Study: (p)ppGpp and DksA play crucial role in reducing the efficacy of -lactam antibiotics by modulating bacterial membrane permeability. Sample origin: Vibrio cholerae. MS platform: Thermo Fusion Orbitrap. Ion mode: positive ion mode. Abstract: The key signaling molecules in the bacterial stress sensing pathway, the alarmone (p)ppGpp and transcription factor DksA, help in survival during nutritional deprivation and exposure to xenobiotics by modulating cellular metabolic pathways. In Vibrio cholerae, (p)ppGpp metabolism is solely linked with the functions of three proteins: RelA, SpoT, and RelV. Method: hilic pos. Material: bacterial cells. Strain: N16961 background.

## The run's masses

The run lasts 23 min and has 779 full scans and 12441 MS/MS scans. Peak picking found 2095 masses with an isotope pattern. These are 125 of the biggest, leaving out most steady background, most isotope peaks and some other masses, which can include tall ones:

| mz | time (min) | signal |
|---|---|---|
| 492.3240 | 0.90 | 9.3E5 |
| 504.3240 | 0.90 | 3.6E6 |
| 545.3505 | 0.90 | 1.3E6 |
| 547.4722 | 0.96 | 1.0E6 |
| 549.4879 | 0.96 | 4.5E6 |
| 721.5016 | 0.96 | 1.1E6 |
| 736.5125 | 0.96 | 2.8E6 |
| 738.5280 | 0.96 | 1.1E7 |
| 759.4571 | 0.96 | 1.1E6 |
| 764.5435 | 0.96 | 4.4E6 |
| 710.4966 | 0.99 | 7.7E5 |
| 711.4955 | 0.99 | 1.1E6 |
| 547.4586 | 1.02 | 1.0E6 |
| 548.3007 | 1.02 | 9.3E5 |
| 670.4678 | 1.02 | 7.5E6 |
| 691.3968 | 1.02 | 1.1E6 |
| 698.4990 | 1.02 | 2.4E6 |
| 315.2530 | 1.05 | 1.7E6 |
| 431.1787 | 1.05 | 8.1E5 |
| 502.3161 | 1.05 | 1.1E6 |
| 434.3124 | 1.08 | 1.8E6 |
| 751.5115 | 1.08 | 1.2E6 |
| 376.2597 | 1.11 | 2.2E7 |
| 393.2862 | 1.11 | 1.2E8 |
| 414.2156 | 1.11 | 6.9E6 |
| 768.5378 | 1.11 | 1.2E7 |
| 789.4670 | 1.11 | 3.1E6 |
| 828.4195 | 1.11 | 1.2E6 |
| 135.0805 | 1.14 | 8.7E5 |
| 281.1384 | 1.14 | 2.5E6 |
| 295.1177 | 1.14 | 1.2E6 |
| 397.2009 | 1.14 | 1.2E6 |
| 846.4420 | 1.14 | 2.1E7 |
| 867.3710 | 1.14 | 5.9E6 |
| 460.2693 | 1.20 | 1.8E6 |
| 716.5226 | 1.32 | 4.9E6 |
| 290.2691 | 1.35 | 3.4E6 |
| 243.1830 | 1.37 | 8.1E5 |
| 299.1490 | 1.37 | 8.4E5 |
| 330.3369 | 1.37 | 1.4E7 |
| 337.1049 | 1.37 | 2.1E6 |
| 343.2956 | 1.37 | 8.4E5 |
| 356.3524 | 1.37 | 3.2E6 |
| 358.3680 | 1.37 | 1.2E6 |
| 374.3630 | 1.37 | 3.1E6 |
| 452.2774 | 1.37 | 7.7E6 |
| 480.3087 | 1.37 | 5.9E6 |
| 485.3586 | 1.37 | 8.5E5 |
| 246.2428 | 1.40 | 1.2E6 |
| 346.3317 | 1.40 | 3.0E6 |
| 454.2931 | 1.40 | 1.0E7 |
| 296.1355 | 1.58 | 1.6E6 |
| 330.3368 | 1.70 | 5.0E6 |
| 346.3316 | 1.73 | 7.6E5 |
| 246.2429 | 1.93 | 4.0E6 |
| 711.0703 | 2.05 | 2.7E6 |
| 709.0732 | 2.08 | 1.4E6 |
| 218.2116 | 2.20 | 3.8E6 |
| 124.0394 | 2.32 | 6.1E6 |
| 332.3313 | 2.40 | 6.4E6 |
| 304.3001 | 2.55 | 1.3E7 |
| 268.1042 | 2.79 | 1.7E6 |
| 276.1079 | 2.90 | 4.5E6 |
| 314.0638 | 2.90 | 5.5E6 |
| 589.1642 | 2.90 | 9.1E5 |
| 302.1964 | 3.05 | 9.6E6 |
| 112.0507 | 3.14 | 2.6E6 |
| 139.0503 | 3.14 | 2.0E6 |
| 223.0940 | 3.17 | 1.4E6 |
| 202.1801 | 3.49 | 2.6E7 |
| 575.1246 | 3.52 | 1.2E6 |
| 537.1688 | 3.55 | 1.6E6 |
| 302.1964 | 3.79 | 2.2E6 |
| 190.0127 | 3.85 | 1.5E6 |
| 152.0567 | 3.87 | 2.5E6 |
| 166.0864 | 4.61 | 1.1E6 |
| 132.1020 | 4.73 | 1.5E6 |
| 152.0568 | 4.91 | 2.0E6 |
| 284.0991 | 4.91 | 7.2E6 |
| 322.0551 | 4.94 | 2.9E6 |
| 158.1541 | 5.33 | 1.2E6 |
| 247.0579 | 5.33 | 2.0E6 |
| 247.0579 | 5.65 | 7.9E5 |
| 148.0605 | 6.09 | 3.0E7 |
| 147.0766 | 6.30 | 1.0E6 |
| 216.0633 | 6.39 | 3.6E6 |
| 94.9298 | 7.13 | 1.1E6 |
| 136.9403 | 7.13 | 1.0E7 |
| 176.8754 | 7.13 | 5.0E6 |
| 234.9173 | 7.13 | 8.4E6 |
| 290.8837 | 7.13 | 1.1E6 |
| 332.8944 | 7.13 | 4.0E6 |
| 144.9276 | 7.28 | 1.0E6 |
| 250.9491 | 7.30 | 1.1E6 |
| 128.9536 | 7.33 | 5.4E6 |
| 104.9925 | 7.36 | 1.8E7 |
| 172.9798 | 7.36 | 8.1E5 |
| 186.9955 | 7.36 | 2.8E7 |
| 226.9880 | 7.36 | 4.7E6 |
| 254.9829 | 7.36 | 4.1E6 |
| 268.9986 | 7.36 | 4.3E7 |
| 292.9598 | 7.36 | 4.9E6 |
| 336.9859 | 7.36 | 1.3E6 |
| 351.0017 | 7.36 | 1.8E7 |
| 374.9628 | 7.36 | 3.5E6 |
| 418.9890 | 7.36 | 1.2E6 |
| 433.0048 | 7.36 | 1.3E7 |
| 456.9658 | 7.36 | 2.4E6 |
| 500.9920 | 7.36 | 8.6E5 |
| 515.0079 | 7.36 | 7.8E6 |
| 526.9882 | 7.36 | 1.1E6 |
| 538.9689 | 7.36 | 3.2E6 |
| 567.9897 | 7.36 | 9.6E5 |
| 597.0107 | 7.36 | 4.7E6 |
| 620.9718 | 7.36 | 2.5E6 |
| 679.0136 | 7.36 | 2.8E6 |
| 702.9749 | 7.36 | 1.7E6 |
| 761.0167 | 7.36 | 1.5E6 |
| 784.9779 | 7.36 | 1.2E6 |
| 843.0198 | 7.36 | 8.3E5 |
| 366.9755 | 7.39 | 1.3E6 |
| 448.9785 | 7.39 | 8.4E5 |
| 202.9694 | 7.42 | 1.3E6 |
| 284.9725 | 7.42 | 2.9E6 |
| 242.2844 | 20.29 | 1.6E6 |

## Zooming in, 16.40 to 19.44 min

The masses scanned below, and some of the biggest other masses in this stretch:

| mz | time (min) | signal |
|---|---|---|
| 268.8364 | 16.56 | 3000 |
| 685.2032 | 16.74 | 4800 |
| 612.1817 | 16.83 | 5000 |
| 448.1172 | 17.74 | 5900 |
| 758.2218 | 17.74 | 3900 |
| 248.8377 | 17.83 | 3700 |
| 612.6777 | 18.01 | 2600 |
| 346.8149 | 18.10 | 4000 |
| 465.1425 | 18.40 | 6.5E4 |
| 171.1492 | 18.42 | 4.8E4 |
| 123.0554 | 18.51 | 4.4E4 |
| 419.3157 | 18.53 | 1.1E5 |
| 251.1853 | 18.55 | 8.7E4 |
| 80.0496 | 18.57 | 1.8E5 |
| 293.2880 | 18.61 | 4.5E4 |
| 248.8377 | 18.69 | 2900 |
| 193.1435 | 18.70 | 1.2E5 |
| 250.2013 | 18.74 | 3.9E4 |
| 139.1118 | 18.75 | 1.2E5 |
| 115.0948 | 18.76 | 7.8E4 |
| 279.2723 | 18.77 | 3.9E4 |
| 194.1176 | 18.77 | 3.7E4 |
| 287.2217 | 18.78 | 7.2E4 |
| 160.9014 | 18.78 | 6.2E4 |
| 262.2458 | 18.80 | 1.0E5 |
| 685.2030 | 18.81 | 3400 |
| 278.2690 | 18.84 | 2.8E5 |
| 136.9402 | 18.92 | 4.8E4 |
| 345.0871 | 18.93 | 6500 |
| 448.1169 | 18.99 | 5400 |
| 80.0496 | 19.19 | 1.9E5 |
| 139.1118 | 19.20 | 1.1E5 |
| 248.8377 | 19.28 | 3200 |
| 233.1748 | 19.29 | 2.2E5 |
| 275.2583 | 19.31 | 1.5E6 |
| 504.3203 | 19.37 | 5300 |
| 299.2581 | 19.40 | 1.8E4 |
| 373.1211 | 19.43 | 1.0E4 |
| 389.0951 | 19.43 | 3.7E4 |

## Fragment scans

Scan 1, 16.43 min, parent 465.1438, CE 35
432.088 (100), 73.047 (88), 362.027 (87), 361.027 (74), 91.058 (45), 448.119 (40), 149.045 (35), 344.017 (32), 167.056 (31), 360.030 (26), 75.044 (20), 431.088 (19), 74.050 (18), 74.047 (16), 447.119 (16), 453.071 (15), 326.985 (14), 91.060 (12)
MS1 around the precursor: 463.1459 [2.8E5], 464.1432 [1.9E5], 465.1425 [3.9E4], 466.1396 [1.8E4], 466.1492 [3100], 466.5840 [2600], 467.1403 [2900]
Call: Reads as metal adduct ion.

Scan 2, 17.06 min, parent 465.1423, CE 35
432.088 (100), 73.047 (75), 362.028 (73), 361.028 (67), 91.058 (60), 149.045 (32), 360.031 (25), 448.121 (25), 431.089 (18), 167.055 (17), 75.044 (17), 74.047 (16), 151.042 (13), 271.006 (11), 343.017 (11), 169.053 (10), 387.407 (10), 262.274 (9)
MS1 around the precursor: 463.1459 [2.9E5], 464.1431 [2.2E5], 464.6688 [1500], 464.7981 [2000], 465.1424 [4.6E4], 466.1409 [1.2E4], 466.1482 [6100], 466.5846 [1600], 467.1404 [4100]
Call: Reads as metal adduct ion.

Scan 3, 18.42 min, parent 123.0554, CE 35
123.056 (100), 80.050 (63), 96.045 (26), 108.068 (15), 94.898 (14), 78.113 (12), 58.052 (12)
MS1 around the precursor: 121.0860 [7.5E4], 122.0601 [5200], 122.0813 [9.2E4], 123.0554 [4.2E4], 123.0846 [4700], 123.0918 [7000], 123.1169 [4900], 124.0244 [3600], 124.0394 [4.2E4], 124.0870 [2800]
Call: Tentatively Nicotinamide, NC(=O)c1cccnc1 (C6H6N2O, [M+H]+).
Candidates for C6H6N2O [M+H]+, with the chance of each: Nicotinamide, NC(=O)c1cccnc1, p=61% | Isonicotinamide, NC(=O)c1ccncc1, p=29% | other, p=10%
Peaks: 80.050 = C5H6N+ (HNCO lost) | 96.045 = C5H6NO+ (HCN lost) | 123.056 = C6H7N2O+ precursor

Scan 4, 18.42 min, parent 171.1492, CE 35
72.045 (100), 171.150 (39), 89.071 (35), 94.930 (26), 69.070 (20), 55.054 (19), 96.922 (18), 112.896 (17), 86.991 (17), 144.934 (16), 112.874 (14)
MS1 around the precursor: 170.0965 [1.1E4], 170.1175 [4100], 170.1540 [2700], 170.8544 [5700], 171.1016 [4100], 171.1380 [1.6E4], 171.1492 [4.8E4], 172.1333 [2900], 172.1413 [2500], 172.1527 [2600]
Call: Tentatively 3-Cyclohexyl-1,1-dimethylurea, CN(C)C(=O)NC1CCCCC1 (C9H18N2O, [M+H]+).
Candidates for C9H18N2O [M+H]+, with the chance of each: 3-Cyclohexyl-1,1-dimethylurea, CN(C)C(=O)NC1CCCCC1, p=58% | N,N,4,4,6-pentamethyl-5,6-dihydro-1,3-oxazin-2-amine, CC1CC(C)(C)N=C(N(C)C)O1, p=5% | other, p=37%
Peaks: 55.054 = C4H7+ | 69.070 = C5H9+ | 72.045 = C3H6NO+ (C6H13N lost) | 89.071 = C3H9N2O+ (C6H10 lost) | 171.150 = C9H19N2O+ precursor

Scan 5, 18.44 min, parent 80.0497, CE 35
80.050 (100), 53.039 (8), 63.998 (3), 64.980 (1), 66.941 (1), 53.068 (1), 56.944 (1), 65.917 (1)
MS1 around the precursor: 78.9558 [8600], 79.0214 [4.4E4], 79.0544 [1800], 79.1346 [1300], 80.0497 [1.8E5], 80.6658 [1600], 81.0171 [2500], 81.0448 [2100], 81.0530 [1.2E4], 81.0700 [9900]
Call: Composition C5H6N+; not identified further. A better scan would help confirm this.
Peaks: 53.039 = C4H5+ (HCN lost) | 80.050 = C5H6N+ precursor

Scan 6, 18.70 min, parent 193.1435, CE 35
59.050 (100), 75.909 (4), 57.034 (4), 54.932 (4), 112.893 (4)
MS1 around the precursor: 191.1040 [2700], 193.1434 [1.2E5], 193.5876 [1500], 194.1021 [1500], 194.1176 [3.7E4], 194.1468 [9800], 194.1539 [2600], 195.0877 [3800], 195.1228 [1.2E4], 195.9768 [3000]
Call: Ion C9H21O4+, likely [M+H]+ of C9H20O4; structure open.
Candidates for C9H20O4 [M+H]+, with the chance of each: 2-[2-(2-hydroxypropoxy)propoxy]propan-1-ol, CC(O)COC(C)COC(C)CO, p=28% | 3-[3-(3-hydroxypropoxy)propoxy]propan-1-ol, OCCCOCCCOCCCO, p=11% | CC(CO)OCCCOCCCO (in silico), p=4% | other, p=57%
Peaks: 57.034 = C3H5O+ | 59.050 = C3H7O+

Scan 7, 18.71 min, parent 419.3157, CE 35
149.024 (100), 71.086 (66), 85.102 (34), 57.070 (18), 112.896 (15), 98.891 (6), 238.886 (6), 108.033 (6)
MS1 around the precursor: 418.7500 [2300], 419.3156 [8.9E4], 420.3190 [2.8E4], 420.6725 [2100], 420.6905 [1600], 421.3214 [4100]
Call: Ranked ion formulas (unconfirmed): C26H43O4+ 0.87. Under C26H43O4+: assigned ions: 149.024 C8H5O3+, 85.102 C6H13+, 71.086 C5H11+, 57.070 C4H9+. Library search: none.

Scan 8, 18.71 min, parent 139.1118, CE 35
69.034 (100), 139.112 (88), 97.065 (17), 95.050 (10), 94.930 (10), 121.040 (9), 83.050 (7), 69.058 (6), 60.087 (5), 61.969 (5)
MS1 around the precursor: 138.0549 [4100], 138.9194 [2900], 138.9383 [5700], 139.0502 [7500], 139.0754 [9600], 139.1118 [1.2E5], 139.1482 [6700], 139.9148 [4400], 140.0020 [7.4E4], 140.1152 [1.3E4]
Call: Tentatively Isophorone, CC1=CC(=O)CC(C)(C)C1 (C9H14O, [M+H]+).
Candidates for C9H14O [M+H]+, with the chance of each: Isophorone, CC1=CC(=O)CC(C)(C)C1, p=52% | 3,4,5-trimethylcyclohex-2-en-1-one, CC1=CC(=O)CC(C)C1C, p=7% | 4-ethyl-3,4-dimethylcyclopent-2-en-1-one, CCC1(C)CC(=O)C=C1C, p=5% | 5-ethyl-3-methylcyclohex-2-en-1-one, CCC1CC(=O)C=C(C)C1, p=3% | other, p=33%
Peaks: 69.034 = C4H5O+ (C5H10 lost) | 83.050 = C5H7O+ (C4H8 lost) | 95.050 = C6H7O+ (C3H8 lost) | 97.065 = C6H9O+ (C3H6 lost) | 139.112 = C9H15O+ precursor

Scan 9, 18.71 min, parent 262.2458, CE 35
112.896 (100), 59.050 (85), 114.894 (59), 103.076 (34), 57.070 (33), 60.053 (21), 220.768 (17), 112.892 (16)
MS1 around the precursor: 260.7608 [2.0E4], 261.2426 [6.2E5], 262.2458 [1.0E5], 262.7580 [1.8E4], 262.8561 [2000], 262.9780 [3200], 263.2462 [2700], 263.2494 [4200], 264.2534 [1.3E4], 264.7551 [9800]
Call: Composition C15H33O3+; not identified further. What was isolated is the M+1 isotope of that ion.

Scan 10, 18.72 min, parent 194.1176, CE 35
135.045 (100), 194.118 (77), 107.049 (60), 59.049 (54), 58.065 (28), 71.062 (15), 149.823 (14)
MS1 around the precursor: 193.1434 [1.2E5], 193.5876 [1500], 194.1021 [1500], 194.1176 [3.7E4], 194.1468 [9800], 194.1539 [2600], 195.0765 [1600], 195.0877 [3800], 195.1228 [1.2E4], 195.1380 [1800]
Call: Losses from the precursor: C3H9N to 135.045. No formula scored well. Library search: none.

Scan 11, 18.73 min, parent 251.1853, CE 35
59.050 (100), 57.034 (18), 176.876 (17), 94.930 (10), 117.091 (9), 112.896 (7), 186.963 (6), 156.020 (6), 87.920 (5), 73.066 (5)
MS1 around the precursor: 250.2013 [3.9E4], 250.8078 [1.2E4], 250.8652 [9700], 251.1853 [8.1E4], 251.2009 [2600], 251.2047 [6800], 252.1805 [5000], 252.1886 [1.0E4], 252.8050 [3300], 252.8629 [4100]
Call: Tentatively Tetrapropylene glycol, CC(O)COC(C)COC(C)COC(C)CO (C12H26O5, [M+H]+). Class: Organooxygen compounds.
Candidates for C12H26O5 [M+H]+, with the chance of each: Tetrapropylene glycol, CC(O)COC(C)COC(C)COC(C)CO, p=52% | CC(O)COC(C)COCC(C)OCC(C)O, p=6% | 1-[2-[2-(2-hydroxypropoxy)propoxy]propoxy]propan-2-ol, CC(O)COCC(C)OCC(C)OCC(C)O, p=5% | CC(O)COCC(C)OC(C)COCC(C)O, p=5% | 3-[3-[3-(3-hydroxypropoxy)propoxy]propoxy]propan-1-ol, OCCCOCCCOCCCOCCCO, p=5% | other, p=27%
Peaks: 57.034 = C3H5O+ | 59.050 = C3H7O+ | 73.066 = C4H9O+ | 117.091 = C6H13O2+

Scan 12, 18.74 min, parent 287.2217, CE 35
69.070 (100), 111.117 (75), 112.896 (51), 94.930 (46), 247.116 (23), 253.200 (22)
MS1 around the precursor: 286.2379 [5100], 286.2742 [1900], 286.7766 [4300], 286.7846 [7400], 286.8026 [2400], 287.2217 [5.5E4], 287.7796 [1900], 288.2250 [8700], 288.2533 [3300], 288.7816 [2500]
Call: Likely 2,2,4-Trimethyl-1,3-pentadienol diisobutyrate, CC(C)C(=O)OCC(C)(C)C(OC(=O)C(C)C)C(C)C (C16H30O4, [M+H]+).
Candidates for C16H30O4 [M+H]+, with the chance of each: 2,2,4-Trimethyl-1,3-pentadienol diisobutyrate, CC(C)C(=O)OCC(C)(C)C(OC(=O)C(C)C)C(C)C, p=87% | other, p=13%
Peaks: 69.070 = C5H9+ | 111.117 = C8H15+

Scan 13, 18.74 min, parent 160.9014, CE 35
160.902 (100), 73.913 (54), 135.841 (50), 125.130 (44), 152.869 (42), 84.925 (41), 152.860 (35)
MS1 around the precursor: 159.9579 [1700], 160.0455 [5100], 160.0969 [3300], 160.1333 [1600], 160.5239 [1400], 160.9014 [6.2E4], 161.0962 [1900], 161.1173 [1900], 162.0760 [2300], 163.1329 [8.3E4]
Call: Reads as inorganic or metal-containing ion.

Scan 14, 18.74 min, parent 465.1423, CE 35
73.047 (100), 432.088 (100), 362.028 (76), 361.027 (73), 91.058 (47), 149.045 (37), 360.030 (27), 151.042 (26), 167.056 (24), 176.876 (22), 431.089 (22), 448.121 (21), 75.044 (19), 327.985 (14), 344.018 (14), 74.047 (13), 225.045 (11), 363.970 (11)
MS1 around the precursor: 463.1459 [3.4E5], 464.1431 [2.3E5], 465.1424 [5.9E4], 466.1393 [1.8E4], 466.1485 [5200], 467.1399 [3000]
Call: Reads as metal adduct ion.

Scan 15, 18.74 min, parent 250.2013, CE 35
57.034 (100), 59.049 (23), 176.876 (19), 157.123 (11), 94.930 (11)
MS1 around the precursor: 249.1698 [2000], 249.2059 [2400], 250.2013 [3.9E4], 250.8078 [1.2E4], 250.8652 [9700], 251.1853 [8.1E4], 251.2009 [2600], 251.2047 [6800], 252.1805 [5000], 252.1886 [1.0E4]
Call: Best ion formula, uncertain: C12H28NO4+.
Candidates for C12H24O4 [M+NH4]+, with the chance of each: C=CCOCC(C)OCC(C)OCC(C)O, p=31% | 2-[2-(2-prop-2-enoxypropoxy)propoxy]propan-1-ol, C=CCOC(C)COC(C)COC(C)CO, p=5% | other, p=64%
Peaks: 57.034 = C3H5O+ | 59.049 = C3H7O+ | 157.123 = C9H17O2+

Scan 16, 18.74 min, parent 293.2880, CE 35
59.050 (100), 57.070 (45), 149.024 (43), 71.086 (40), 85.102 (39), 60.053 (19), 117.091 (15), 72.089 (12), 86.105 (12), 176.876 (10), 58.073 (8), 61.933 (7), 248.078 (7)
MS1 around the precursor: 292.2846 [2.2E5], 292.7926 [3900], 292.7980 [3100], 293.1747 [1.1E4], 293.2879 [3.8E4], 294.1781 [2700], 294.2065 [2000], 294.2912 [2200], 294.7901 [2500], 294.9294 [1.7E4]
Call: Ion C16H38NO3+, likely [M+NH4]+ of C16H34O3; structure open. What was isolated is the M+1 isotope of that ion.

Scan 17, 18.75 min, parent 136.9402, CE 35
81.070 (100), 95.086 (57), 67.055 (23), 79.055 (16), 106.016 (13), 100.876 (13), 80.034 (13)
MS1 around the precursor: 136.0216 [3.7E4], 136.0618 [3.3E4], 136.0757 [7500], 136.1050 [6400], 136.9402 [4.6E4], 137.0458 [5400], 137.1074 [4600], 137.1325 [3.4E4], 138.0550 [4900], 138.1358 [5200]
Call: No formula scored well. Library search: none. The spectrum may be mixed.

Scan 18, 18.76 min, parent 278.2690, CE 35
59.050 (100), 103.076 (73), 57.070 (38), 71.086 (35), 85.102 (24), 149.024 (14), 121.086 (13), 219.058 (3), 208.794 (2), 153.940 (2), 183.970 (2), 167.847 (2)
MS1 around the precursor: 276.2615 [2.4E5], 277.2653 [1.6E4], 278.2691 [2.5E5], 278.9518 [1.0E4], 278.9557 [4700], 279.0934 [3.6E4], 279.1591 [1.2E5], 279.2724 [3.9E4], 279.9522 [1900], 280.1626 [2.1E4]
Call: Tentatively 1-[2-(2-methoxyethoxy)ethoxy]decane, CCCCCCCCCCOCCOCCOC or a related isomer (C15H32O3, [M+NH4]+). Class: Organooxygen compounds.
Peaks: 57.070 = C4H9+ | 59.050 = C3H7O+ | 71.086 = C5H11+ | 85.102 = C6H13+ | 103.076 = C5H11O2+ | 121.086 = C5H13O3+

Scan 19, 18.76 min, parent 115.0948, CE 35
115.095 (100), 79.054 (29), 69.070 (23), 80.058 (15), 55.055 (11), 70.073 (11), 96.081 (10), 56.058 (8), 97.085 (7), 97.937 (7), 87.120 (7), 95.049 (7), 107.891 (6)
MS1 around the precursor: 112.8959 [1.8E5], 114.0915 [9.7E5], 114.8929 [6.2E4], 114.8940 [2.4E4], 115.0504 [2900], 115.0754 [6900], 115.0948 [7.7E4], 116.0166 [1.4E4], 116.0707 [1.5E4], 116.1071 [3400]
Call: Tentatively Caprolactam, OC1=NCCCCC1 (C6H11NO, [M+H]+). What was isolated is the M+1 isotope of that ion. The spectrum may be mixed.

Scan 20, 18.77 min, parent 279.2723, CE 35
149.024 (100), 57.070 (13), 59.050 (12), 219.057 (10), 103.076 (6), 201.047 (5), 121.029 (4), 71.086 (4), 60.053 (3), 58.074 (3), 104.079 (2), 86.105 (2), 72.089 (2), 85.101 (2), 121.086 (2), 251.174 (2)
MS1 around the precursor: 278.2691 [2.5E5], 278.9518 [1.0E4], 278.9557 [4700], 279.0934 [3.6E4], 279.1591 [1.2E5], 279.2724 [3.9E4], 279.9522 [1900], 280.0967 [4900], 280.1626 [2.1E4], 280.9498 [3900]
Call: Composition C15H36NO3+; not identified further. What was isolated is the M+1 isotope of that ion. The spectrum may be mixed.

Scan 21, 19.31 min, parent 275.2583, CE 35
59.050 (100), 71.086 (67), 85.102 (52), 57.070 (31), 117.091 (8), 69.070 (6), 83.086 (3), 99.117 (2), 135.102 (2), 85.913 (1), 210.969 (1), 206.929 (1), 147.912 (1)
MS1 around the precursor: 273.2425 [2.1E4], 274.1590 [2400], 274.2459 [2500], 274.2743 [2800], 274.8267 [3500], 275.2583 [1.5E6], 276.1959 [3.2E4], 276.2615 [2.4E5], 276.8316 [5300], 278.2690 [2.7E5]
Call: Ion C16H35O3+, likely [M+H]+ of C16H34O3; structure open.
Candidates for C16H34O3 [M+H]+, with the chance of each: 1-(1-decoxypropan-2-yloxy)propan-2-ol, CCCCCCCCCCOCC(C)OCC(C)O, p=11% | CC(C)CCCC(C)CCOCC(C)OCC(C)O (in silico), p=8% | other, p=81%
Peaks: 57.070 = C4H9+ | 59.050 = C3H7O+ | 69.070 = C5H9+ | 71.086 = C5H11+ | 85.102 = C6H13+ | 117.091 = C6H13O2+

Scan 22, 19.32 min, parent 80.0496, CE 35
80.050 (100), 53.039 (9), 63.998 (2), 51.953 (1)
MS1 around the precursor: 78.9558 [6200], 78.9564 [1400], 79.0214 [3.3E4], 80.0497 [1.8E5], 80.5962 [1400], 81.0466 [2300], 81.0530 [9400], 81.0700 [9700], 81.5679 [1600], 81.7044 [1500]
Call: Composition C5H6N+; not identified further. Possibly formed in the source.
Peaks: 53.039 = C4H5+ (HCN lost) | 80.050 = C5H6N+ precursor

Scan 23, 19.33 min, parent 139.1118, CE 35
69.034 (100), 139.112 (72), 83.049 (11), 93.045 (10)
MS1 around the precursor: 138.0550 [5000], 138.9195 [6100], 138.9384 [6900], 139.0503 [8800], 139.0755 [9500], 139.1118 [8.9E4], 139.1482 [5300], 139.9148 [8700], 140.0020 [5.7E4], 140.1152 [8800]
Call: Composition C9H15O+; not identified further.
Peaks: 69.034 = C4H5O+ (C5H10 lost) | 83.049 = C5H7O+ (C4H8 lost) | 139.112 = C9H15O+ precursor

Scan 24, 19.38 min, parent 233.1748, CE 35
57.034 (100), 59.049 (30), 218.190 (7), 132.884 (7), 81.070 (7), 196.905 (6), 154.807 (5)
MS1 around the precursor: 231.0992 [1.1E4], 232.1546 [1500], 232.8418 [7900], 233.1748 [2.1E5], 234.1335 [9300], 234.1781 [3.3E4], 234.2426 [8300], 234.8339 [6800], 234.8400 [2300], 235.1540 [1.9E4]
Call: Composition C12H25O4+; not identified further.
Candidates, with the chance of each: C=CCOCC(C)OCC(C)OCC(C)O as [M+H]+, p=5% | Tetrapropylene glycol, CC(O)COC(C)COC(C)COC(C)CO as [M+H-H2O]+, p=5% | other, p=90%
Peaks: 57.034 = C3H5O+ | 59.049 = C3H7O+ | 81.070 = C6H9+

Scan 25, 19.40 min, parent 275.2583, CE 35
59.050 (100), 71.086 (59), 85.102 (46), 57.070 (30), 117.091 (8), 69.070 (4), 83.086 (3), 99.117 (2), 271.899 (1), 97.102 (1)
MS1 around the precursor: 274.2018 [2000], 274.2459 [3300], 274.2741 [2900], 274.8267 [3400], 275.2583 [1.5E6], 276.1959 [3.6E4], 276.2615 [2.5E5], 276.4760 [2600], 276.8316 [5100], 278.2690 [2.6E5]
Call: Ion C16H35O3+, likely [M+H]+ of C16H34O3; structure open.
Candidates for C16H34O3 [M+H]+, with the chance of each: 1-(1-decoxypropan-2-yloxy)propan-2-ol, CCCCCCCCCCOCC(C)OCC(C)O, p=11% | CC(C)CCCC(C)CCOCC(C)OCC(C)O (in silico), p=8% | other, p=81%
Peaks: 57.070 = C4H9+ | 59.050 = C3H7O+ | 71.086 = C5H11+ | 85.102 = C6H13+ | 117.091 = C6H13O2+

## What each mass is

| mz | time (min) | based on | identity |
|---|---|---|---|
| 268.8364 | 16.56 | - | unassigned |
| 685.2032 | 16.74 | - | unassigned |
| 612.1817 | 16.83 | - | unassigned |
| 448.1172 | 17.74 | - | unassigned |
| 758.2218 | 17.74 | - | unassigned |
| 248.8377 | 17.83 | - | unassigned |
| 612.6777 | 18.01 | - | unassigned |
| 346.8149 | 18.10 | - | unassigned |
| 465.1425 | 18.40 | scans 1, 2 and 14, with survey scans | probably an isotope peak of 462.1469 |
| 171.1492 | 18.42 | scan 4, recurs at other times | tentatively 3-Cyclohexyl-1,1-dimethylurea, C9H18N2O [M+H]+ (perhaps background, or a peak's tail) |
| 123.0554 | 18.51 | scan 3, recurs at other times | tentatively Nicotinamide, C6H6N2O [M+H]+ (perhaps background, or a peak's tail) |
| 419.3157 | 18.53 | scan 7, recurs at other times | unassigned (perhaps background, or a peak's tail) |
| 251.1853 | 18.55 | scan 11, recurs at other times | tentatively Tetrapropylene glycol, C12H26O5 [M+H]+, usually a lab contaminant (perhaps background, or a peak's tail) |
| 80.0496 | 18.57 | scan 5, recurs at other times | probably C5H6N+ (perhaps background, or a peak's tail) |
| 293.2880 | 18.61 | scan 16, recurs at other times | perhaps an isotope peak of C16H38NO3+ (perhaps background, or a peak's tail) |
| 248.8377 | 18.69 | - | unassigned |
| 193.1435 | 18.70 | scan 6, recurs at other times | probably C9H20O4 [M+H]+ (perhaps background, or a peak's tail) |
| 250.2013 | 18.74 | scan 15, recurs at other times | tentatively C12H28NO4+ (perhaps background, or a peak's tail) |
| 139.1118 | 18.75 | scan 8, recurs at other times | tentatively Isophorone, C9H14O [M+H]+ (perhaps background, or a peak's tail) |
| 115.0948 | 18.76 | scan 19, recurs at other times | perhaps an isotope peak of C6H12NO+ (perhaps background, or a peak's tail) |
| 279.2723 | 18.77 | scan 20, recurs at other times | perhaps an isotope peak of C15H36NO3+ (perhaps background, or a peak's tail) |
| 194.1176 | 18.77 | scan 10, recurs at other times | unassigned (perhaps background, or a peak's tail) |
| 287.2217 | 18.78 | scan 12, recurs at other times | likely 2,2,4-Trimethyl-1,3-pentadienol diisobutyrate, C16H30O4 [M+H]+, usually a lab contaminant (perhaps background, or a peak's tail) |
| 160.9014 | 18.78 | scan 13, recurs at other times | probably an inorganic or metal-containing ion (perhaps background, or a peak's tail) |
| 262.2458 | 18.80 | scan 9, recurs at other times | perhaps an isotope peak of C15H33O3+ (perhaps background, or a peak's tail) |
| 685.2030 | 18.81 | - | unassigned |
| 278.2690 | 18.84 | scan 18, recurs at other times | tentatively 1-[2-(2-methoxyethoxy)ethoxy]decane or an isomer, C15H32O3 [M+NH4]+, usually a lab contaminant (perhaps background, or a peak's tail) |
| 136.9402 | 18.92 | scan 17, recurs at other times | unassigned (perhaps background, or a peak's tail) |
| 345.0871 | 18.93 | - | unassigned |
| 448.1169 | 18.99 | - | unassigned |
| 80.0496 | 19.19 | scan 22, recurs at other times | C5H6N+ (perhaps background, or a peak's tail) |
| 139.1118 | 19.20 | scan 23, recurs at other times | C9H15O+ (perhaps background, or a peak's tail) |
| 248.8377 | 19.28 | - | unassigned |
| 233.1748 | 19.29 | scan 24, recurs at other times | C12H25O4+ (perhaps background, or a peak's tail) |
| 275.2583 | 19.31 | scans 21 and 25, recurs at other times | probably C16H34O3 [M+H]+ (perhaps background, or a peak's tail) |
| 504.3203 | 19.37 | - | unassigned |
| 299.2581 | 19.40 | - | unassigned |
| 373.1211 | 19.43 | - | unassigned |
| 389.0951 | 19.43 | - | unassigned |